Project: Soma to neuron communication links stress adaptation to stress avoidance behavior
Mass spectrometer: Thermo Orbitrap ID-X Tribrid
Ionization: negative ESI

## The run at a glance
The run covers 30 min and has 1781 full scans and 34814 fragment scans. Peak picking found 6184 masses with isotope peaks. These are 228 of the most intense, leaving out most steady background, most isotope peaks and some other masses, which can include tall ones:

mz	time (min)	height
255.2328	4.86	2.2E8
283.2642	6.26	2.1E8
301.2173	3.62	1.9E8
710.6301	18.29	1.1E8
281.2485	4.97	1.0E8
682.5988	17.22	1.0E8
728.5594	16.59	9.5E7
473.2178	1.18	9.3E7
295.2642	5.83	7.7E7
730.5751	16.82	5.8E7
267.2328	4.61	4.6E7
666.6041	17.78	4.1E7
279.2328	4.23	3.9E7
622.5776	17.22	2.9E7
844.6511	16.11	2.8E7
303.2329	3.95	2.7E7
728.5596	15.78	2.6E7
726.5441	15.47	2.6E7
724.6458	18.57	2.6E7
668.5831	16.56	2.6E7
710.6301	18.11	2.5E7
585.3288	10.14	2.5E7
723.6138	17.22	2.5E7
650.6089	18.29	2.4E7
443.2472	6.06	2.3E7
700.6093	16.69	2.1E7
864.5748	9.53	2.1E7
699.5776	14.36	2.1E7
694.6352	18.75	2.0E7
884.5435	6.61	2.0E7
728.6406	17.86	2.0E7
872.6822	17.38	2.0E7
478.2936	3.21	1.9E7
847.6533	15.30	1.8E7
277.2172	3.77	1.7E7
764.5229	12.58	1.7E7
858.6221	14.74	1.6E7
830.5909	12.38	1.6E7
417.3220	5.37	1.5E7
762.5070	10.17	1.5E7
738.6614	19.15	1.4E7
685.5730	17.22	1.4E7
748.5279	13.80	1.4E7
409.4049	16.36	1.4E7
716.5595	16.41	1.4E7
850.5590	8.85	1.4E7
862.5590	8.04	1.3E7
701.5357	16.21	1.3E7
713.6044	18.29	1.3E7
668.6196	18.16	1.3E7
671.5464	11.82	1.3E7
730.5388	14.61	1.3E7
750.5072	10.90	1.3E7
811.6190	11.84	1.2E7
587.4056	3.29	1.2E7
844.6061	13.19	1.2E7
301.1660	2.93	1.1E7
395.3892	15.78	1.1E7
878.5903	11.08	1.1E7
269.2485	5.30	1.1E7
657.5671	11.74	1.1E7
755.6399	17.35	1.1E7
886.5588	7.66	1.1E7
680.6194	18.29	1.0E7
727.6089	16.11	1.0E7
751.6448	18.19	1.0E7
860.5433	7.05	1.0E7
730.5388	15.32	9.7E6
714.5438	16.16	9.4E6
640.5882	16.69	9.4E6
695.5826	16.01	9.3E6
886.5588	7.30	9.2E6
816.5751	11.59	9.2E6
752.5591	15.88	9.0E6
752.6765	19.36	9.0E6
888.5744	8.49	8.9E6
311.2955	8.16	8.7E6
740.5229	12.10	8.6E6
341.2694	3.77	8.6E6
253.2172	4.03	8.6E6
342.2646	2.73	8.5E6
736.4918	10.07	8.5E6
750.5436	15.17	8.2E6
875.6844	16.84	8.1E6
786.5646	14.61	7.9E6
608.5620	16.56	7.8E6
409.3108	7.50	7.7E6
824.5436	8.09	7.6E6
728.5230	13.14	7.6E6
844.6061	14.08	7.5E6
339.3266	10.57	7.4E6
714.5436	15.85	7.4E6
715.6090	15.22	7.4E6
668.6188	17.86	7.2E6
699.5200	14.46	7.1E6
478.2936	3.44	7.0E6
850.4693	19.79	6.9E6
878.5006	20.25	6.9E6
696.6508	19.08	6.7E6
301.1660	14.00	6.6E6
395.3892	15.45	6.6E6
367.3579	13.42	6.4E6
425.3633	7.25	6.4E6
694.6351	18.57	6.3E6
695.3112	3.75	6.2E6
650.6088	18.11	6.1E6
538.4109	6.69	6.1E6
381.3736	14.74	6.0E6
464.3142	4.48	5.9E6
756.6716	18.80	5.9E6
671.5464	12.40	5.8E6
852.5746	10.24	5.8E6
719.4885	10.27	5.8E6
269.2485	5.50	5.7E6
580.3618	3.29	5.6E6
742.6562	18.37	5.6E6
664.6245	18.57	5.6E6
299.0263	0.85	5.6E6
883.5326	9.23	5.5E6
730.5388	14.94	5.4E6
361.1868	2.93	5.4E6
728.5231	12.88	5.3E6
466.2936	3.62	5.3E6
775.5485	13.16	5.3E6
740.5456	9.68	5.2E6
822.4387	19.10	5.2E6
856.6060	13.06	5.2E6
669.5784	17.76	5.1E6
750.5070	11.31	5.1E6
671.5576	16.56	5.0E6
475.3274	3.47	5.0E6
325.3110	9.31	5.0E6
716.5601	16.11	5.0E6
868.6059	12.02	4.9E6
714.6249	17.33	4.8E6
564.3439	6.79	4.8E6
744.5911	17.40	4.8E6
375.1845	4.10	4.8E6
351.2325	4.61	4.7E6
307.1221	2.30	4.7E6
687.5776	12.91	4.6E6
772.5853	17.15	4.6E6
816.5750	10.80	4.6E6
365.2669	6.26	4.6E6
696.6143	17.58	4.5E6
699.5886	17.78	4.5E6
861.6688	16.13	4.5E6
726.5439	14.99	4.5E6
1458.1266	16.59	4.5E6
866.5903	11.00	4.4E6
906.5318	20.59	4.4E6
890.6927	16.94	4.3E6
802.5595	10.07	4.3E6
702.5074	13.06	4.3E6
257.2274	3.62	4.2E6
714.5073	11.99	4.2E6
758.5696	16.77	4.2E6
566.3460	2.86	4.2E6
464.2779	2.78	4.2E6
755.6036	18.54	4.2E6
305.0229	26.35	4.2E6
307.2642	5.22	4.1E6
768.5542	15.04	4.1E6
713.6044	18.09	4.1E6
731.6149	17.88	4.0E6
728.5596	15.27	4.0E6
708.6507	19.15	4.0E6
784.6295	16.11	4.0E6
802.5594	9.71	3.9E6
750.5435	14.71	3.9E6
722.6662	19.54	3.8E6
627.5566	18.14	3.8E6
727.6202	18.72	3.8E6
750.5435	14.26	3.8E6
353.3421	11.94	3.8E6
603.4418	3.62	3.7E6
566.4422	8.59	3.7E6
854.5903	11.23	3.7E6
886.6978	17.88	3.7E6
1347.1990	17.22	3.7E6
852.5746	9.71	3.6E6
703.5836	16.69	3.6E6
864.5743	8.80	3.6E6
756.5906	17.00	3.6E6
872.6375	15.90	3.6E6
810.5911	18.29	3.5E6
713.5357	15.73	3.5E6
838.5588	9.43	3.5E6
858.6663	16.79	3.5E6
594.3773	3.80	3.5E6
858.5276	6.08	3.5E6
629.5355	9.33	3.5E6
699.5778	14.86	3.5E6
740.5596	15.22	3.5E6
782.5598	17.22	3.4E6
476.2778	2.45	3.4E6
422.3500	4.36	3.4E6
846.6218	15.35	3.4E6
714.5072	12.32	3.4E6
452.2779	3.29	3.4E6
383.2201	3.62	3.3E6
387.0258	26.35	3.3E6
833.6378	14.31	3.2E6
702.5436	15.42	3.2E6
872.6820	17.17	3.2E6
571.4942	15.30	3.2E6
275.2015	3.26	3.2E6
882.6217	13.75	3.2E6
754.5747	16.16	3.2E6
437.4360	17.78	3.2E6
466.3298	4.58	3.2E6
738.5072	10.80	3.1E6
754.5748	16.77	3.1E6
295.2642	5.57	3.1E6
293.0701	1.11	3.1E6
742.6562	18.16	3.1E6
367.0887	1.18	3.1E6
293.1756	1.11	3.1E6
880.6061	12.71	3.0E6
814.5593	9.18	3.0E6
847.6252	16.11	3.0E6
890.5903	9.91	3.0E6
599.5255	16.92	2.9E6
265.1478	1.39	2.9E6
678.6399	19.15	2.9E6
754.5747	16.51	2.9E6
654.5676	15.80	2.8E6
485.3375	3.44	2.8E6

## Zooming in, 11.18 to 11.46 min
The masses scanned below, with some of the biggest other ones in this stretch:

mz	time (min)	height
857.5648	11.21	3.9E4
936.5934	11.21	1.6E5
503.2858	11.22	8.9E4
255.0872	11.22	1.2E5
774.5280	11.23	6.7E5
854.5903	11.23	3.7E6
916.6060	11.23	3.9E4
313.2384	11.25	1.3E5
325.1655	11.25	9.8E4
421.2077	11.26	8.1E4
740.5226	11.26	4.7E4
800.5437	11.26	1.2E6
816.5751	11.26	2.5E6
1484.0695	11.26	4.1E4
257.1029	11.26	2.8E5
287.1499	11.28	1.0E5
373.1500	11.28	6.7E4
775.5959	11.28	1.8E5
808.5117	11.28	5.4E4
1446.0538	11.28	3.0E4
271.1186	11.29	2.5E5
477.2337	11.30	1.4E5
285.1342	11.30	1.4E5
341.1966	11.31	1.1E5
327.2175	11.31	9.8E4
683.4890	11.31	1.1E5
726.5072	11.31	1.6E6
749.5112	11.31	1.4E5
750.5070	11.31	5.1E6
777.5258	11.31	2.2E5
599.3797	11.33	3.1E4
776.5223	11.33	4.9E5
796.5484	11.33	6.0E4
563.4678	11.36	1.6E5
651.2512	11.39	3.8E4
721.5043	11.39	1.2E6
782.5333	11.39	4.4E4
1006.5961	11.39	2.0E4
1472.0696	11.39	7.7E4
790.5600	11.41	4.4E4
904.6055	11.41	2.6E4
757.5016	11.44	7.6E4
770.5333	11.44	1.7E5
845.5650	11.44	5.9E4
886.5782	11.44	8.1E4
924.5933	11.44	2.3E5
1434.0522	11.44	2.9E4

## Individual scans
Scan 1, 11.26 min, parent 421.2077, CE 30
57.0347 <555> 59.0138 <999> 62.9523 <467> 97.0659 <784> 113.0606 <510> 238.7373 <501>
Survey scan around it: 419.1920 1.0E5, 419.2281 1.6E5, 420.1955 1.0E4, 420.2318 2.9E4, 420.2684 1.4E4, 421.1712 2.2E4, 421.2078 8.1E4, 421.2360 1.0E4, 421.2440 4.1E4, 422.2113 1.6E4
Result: Tentative composition C19H33O10-. Estimated probability 0.77.
Peak assignments: 113.0606 C6H9O2-; 97.0659 C6H9O-; 59.0138 C2H3O2-; 57.0347 C3H5O-

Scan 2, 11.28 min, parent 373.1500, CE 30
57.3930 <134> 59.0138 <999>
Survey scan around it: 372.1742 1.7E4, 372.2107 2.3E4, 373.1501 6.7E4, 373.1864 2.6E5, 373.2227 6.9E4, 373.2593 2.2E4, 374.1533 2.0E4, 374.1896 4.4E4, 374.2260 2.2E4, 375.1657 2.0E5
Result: Tentative composition C17H25O9-. This scan alone may not settle the call. Estimated probability 0.88. The spectrum may be mixed.
Peak assignments: 59.0138 C2H3O2-

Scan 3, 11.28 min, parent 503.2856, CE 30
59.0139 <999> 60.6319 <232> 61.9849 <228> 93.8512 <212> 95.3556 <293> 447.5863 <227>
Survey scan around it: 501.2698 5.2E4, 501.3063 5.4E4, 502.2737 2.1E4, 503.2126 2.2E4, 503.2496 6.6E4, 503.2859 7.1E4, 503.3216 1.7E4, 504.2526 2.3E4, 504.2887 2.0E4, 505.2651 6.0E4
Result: Tentative composition C25H43O10-. This ion alone may not settle the call. Some main peaks are unassigned, so the spectrum may be mixed. The spectrum may be mixed.

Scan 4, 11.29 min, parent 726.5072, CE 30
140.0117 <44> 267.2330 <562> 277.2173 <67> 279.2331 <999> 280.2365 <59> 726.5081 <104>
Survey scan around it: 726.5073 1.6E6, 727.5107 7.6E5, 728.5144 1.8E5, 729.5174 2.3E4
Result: PE 17:1_18:2, C40H74NO8P, [M-H]-; phosphatidylethanolamine by its class-specific fragments.
Peak assignments: 726.5081 C40H73NO8P- precursor; 279.2331 C18H31O2-; 277.2173 C18H29O2-; 267.2330 C17H31O2-; 140.0117 C2H7NO4P-

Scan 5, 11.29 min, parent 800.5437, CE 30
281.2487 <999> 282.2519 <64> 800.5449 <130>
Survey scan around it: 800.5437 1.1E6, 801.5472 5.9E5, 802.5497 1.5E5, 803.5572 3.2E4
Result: Probably PS 37:2, C43H80NO10P, as [M-H]-. Estimated probability 0.71.
Peak assignments: 800.5449 C43H79NO10P- precursor; 281.2487 C18H33O2-

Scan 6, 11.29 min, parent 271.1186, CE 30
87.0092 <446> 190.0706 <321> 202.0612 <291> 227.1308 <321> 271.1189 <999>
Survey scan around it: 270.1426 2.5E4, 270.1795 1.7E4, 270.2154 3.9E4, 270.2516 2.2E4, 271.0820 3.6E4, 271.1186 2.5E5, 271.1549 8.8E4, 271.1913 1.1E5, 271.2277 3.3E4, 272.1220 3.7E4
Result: Tentative composition C13H19O6-. The spectrum may be mixed.

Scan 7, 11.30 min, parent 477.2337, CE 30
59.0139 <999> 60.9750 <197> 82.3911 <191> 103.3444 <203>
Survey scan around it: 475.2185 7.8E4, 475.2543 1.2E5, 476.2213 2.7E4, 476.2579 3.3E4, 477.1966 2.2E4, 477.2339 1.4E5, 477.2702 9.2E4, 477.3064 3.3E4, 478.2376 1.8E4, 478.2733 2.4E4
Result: Composition C22H37O11-; not identified further. This scan alone may not settle the call. Estimated probability 0.90. The spectrum may be mixed.
Peak assignments: 59.0139 C2H3O2-

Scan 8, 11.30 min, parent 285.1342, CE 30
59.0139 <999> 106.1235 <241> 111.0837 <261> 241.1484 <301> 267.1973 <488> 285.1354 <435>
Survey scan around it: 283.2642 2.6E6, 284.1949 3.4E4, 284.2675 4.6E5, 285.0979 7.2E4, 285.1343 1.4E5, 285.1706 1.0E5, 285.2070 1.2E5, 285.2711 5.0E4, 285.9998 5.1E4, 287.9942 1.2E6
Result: Tentative composition C14H21O6-. The spectrum may be mixed.

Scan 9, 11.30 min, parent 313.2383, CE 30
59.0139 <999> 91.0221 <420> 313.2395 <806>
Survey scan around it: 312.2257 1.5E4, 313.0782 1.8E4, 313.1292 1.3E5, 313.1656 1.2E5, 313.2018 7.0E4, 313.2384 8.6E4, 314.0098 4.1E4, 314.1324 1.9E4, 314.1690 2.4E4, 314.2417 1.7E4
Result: Composition C18H33O4-; not identified further. This scan alone may not settle the call. Estimated probability 0.95. The spectrum may be mixed.
Peak assignments: 313.2395 C18H33O4- precursor; 59.0139 C2H3O2-

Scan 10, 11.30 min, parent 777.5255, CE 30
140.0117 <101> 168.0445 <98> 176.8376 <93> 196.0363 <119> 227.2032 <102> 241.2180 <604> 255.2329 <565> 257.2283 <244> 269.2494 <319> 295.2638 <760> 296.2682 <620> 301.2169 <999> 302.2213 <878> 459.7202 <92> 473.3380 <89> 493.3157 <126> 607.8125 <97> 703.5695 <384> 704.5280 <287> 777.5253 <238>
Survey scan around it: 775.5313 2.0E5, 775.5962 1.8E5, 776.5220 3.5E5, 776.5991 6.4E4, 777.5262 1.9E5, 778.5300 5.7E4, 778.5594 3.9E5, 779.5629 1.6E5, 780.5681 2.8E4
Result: Tentative composition C44H75NO8P-.

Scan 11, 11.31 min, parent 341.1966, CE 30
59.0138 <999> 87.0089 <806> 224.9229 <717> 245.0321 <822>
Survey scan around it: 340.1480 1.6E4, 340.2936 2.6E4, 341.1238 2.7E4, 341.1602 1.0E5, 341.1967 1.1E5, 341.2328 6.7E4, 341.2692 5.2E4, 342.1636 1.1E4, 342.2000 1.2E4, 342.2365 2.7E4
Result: Tentative composition C18H29O6-. Estimated probability 0.75. The spectrum may be mixed.
Peak assignments: 87.0089 C3H3O3-; 59.0138 C2H3O2-

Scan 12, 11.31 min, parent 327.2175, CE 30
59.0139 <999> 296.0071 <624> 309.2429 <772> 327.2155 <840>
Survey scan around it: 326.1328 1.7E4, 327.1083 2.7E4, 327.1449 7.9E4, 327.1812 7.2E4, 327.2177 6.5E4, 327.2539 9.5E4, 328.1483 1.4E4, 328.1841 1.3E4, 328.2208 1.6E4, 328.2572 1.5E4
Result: Composition C18H31O5-; not identified further. This scan alone may not settle the call. The spectrum may be mixed.

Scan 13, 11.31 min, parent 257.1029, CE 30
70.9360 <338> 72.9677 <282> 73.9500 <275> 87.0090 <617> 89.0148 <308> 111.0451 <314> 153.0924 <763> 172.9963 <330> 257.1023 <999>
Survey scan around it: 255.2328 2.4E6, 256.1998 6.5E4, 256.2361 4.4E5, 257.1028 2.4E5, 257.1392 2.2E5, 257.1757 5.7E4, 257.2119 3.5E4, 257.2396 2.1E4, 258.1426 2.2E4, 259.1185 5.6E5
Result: Composition C12H17O6-; not identified further. This scan alone may not settle the call. Estimated probability 0.96. The spectrum may be mixed.
Peak assignments: 257.1023 C12H17O6- precursor; 153.0924 C9H13O2-; 111.0451 C6H7O2-; 87.0090 C3H3O3-

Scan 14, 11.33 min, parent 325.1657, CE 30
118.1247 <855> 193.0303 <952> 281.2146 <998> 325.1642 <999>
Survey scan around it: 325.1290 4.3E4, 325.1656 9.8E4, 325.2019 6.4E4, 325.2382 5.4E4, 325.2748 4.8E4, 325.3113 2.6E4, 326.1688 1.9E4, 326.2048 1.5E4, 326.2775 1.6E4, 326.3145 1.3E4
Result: Tentative composition C17H25O6-. This scan alone may not settle the call. The spectrum may be mixed.

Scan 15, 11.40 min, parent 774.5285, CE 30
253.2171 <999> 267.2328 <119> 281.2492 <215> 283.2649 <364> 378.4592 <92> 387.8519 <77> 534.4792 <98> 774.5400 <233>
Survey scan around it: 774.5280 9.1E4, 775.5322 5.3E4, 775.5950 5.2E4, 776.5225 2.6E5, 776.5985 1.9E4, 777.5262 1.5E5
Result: A weak lead: PC 32:2, C40H76NO8P, [M+HCOO]-. Estimated probability 0.63.
Peak assignments: 283.2649 C18H35O2-; 281.2492 C18H33O2-; 267.2328 C17H31O2-; 253.2171 C16H29O2-

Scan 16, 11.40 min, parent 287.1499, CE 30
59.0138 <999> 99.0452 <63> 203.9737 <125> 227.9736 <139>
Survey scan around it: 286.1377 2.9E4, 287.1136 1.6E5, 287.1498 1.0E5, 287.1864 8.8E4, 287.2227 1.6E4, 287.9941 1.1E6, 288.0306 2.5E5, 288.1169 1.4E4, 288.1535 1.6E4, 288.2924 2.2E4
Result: Tentative composition C14H23O6-. Estimated probability 0.57. The spectrum may be mixed.
Peak assignments: 99.0452 C5H7O2-; 59.0138 C2H3O2-

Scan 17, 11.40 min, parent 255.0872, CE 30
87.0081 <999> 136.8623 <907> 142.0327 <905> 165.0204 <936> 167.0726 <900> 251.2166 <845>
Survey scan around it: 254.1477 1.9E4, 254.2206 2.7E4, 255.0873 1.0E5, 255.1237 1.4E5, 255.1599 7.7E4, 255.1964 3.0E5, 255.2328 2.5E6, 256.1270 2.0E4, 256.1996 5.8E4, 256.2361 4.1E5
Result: Tentative composition C12H15O6-. The spectrum may be mixed.

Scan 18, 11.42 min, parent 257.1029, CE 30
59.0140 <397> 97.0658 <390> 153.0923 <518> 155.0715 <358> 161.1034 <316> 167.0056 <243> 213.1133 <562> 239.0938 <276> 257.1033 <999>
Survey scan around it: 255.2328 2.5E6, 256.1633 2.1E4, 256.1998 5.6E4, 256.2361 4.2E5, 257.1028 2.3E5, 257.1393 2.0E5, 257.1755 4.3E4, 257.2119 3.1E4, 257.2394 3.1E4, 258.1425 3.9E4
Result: Tentative composition C12H17O6-. Estimated probability 0.77. The spectrum may be mixed.
Peak assignments: 257.1033 C12H17O6- precursor; 213.1133 C11H17O4-; 155.0715 C8H11O3-; 153.0923 C9H13O2-; 97.0658 C6H9O-; 59.0140 C2H3O2-

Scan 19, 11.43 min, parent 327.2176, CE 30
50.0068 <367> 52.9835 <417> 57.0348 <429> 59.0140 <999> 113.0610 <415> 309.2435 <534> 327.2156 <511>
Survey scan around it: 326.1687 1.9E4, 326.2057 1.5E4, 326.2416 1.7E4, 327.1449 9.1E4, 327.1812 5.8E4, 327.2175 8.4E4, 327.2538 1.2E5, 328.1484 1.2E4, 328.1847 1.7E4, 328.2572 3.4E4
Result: Tentative composition C18H31O5-. This scan alone may not settle the call. Estimated probability 0.88. The spectrum may be mixed.
Peak assignments: 327.2156 C18H31O5- precursor; 113.0610 C6H9O2-; 59.0140 C2H3O2-; 57.0348 C3H5O-

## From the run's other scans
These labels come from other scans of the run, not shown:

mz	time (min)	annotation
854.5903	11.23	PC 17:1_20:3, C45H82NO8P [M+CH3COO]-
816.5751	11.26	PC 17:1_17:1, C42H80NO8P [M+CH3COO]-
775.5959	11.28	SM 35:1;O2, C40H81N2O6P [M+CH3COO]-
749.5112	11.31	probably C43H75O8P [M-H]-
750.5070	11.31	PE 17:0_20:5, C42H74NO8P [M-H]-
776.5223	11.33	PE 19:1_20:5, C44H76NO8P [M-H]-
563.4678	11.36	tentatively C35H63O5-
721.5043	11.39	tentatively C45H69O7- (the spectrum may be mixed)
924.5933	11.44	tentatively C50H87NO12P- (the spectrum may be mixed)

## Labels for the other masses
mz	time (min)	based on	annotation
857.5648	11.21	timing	probably [M+NO3]- of the molecule that gives 854.5903 (PC 17:1_20:3)
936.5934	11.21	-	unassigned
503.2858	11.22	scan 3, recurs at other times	tentatively C25H43O10- (the spectrum may be mixed) (perhaps background, or a peak's tail)
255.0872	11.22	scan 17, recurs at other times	tentatively C12H15O6- (the spectrum may be mixed) (perhaps background, or a peak's tail)
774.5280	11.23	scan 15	tentatively PC 32:2, C40H76NO8P [M+HCOO]-
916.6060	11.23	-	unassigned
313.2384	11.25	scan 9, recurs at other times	probably C18H33O4- (the spectrum may be mixed) (perhaps background, or a peak's tail)
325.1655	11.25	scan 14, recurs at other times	tentatively C17H25O6- (the spectrum may be mixed) (perhaps background, or a peak's tail)
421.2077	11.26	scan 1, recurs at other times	tentatively C19H33O10- (perhaps background, or a peak's tail)
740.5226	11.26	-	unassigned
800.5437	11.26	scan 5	likely PS 37:2, C43H80NO10P [M-H]-
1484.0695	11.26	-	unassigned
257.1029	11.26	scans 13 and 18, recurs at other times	probably C12H17O6- (the spectrum may be mixed) (perhaps background, or a peak's tail)
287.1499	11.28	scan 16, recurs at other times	tentatively C14H23O6- (the spectrum may be mixed) (perhaps background, or a peak's tail)
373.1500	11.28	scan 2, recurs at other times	tentatively C17H25O9- (the spectrum may be mixed) (perhaps background, or a peak's tail)
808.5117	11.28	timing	probably [M-H+CH3COONa]- of the molecule that gives 726.5072 (PE 17:1_18:2)
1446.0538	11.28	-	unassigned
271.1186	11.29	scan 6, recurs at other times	tentatively C13H19O6- (the spectrum may be mixed) (perhaps background, or a peak's tail)
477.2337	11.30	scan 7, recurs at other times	probably C22H37O11- (the spectrum may be mixed) (perhaps background, or a peak's tail)
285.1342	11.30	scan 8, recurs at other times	tentatively C14H21O6- (the spectrum may be mixed) (perhaps background, or a peak's tail)
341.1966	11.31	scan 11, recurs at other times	tentatively C18H29O6- (the spectrum may be mixed) (perhaps background, or a peak's tail)
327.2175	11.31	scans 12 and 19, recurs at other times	probably C18H31O5- (the spectrum may be mixed) (perhaps background, or a peak's tail)
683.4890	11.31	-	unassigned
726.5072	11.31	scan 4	PE 17:1_18:2, C40H74NO8P [M-H]-
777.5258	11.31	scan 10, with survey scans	probably an isotope peak of 774.5280
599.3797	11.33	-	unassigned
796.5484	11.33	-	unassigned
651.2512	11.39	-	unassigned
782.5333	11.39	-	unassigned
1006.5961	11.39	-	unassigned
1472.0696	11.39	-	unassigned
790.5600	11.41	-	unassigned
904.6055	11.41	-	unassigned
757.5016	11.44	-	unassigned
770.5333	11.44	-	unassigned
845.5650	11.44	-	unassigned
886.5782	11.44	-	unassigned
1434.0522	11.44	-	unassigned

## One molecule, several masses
- At 11.23 min, 2 masses probably come from one molecule, PC 17:1_20:3 (C45H82NO8P): 854.5903 [M+CH3COO]- and 857.5648 [M+NO3]-.
- At 11.31 min, 2 masses probably come from one molecule, PE 17:1_18:2 (C40H74NO8P): 726.5072 [M-H]- and 808.5117 [M-H+CH3COONa]-.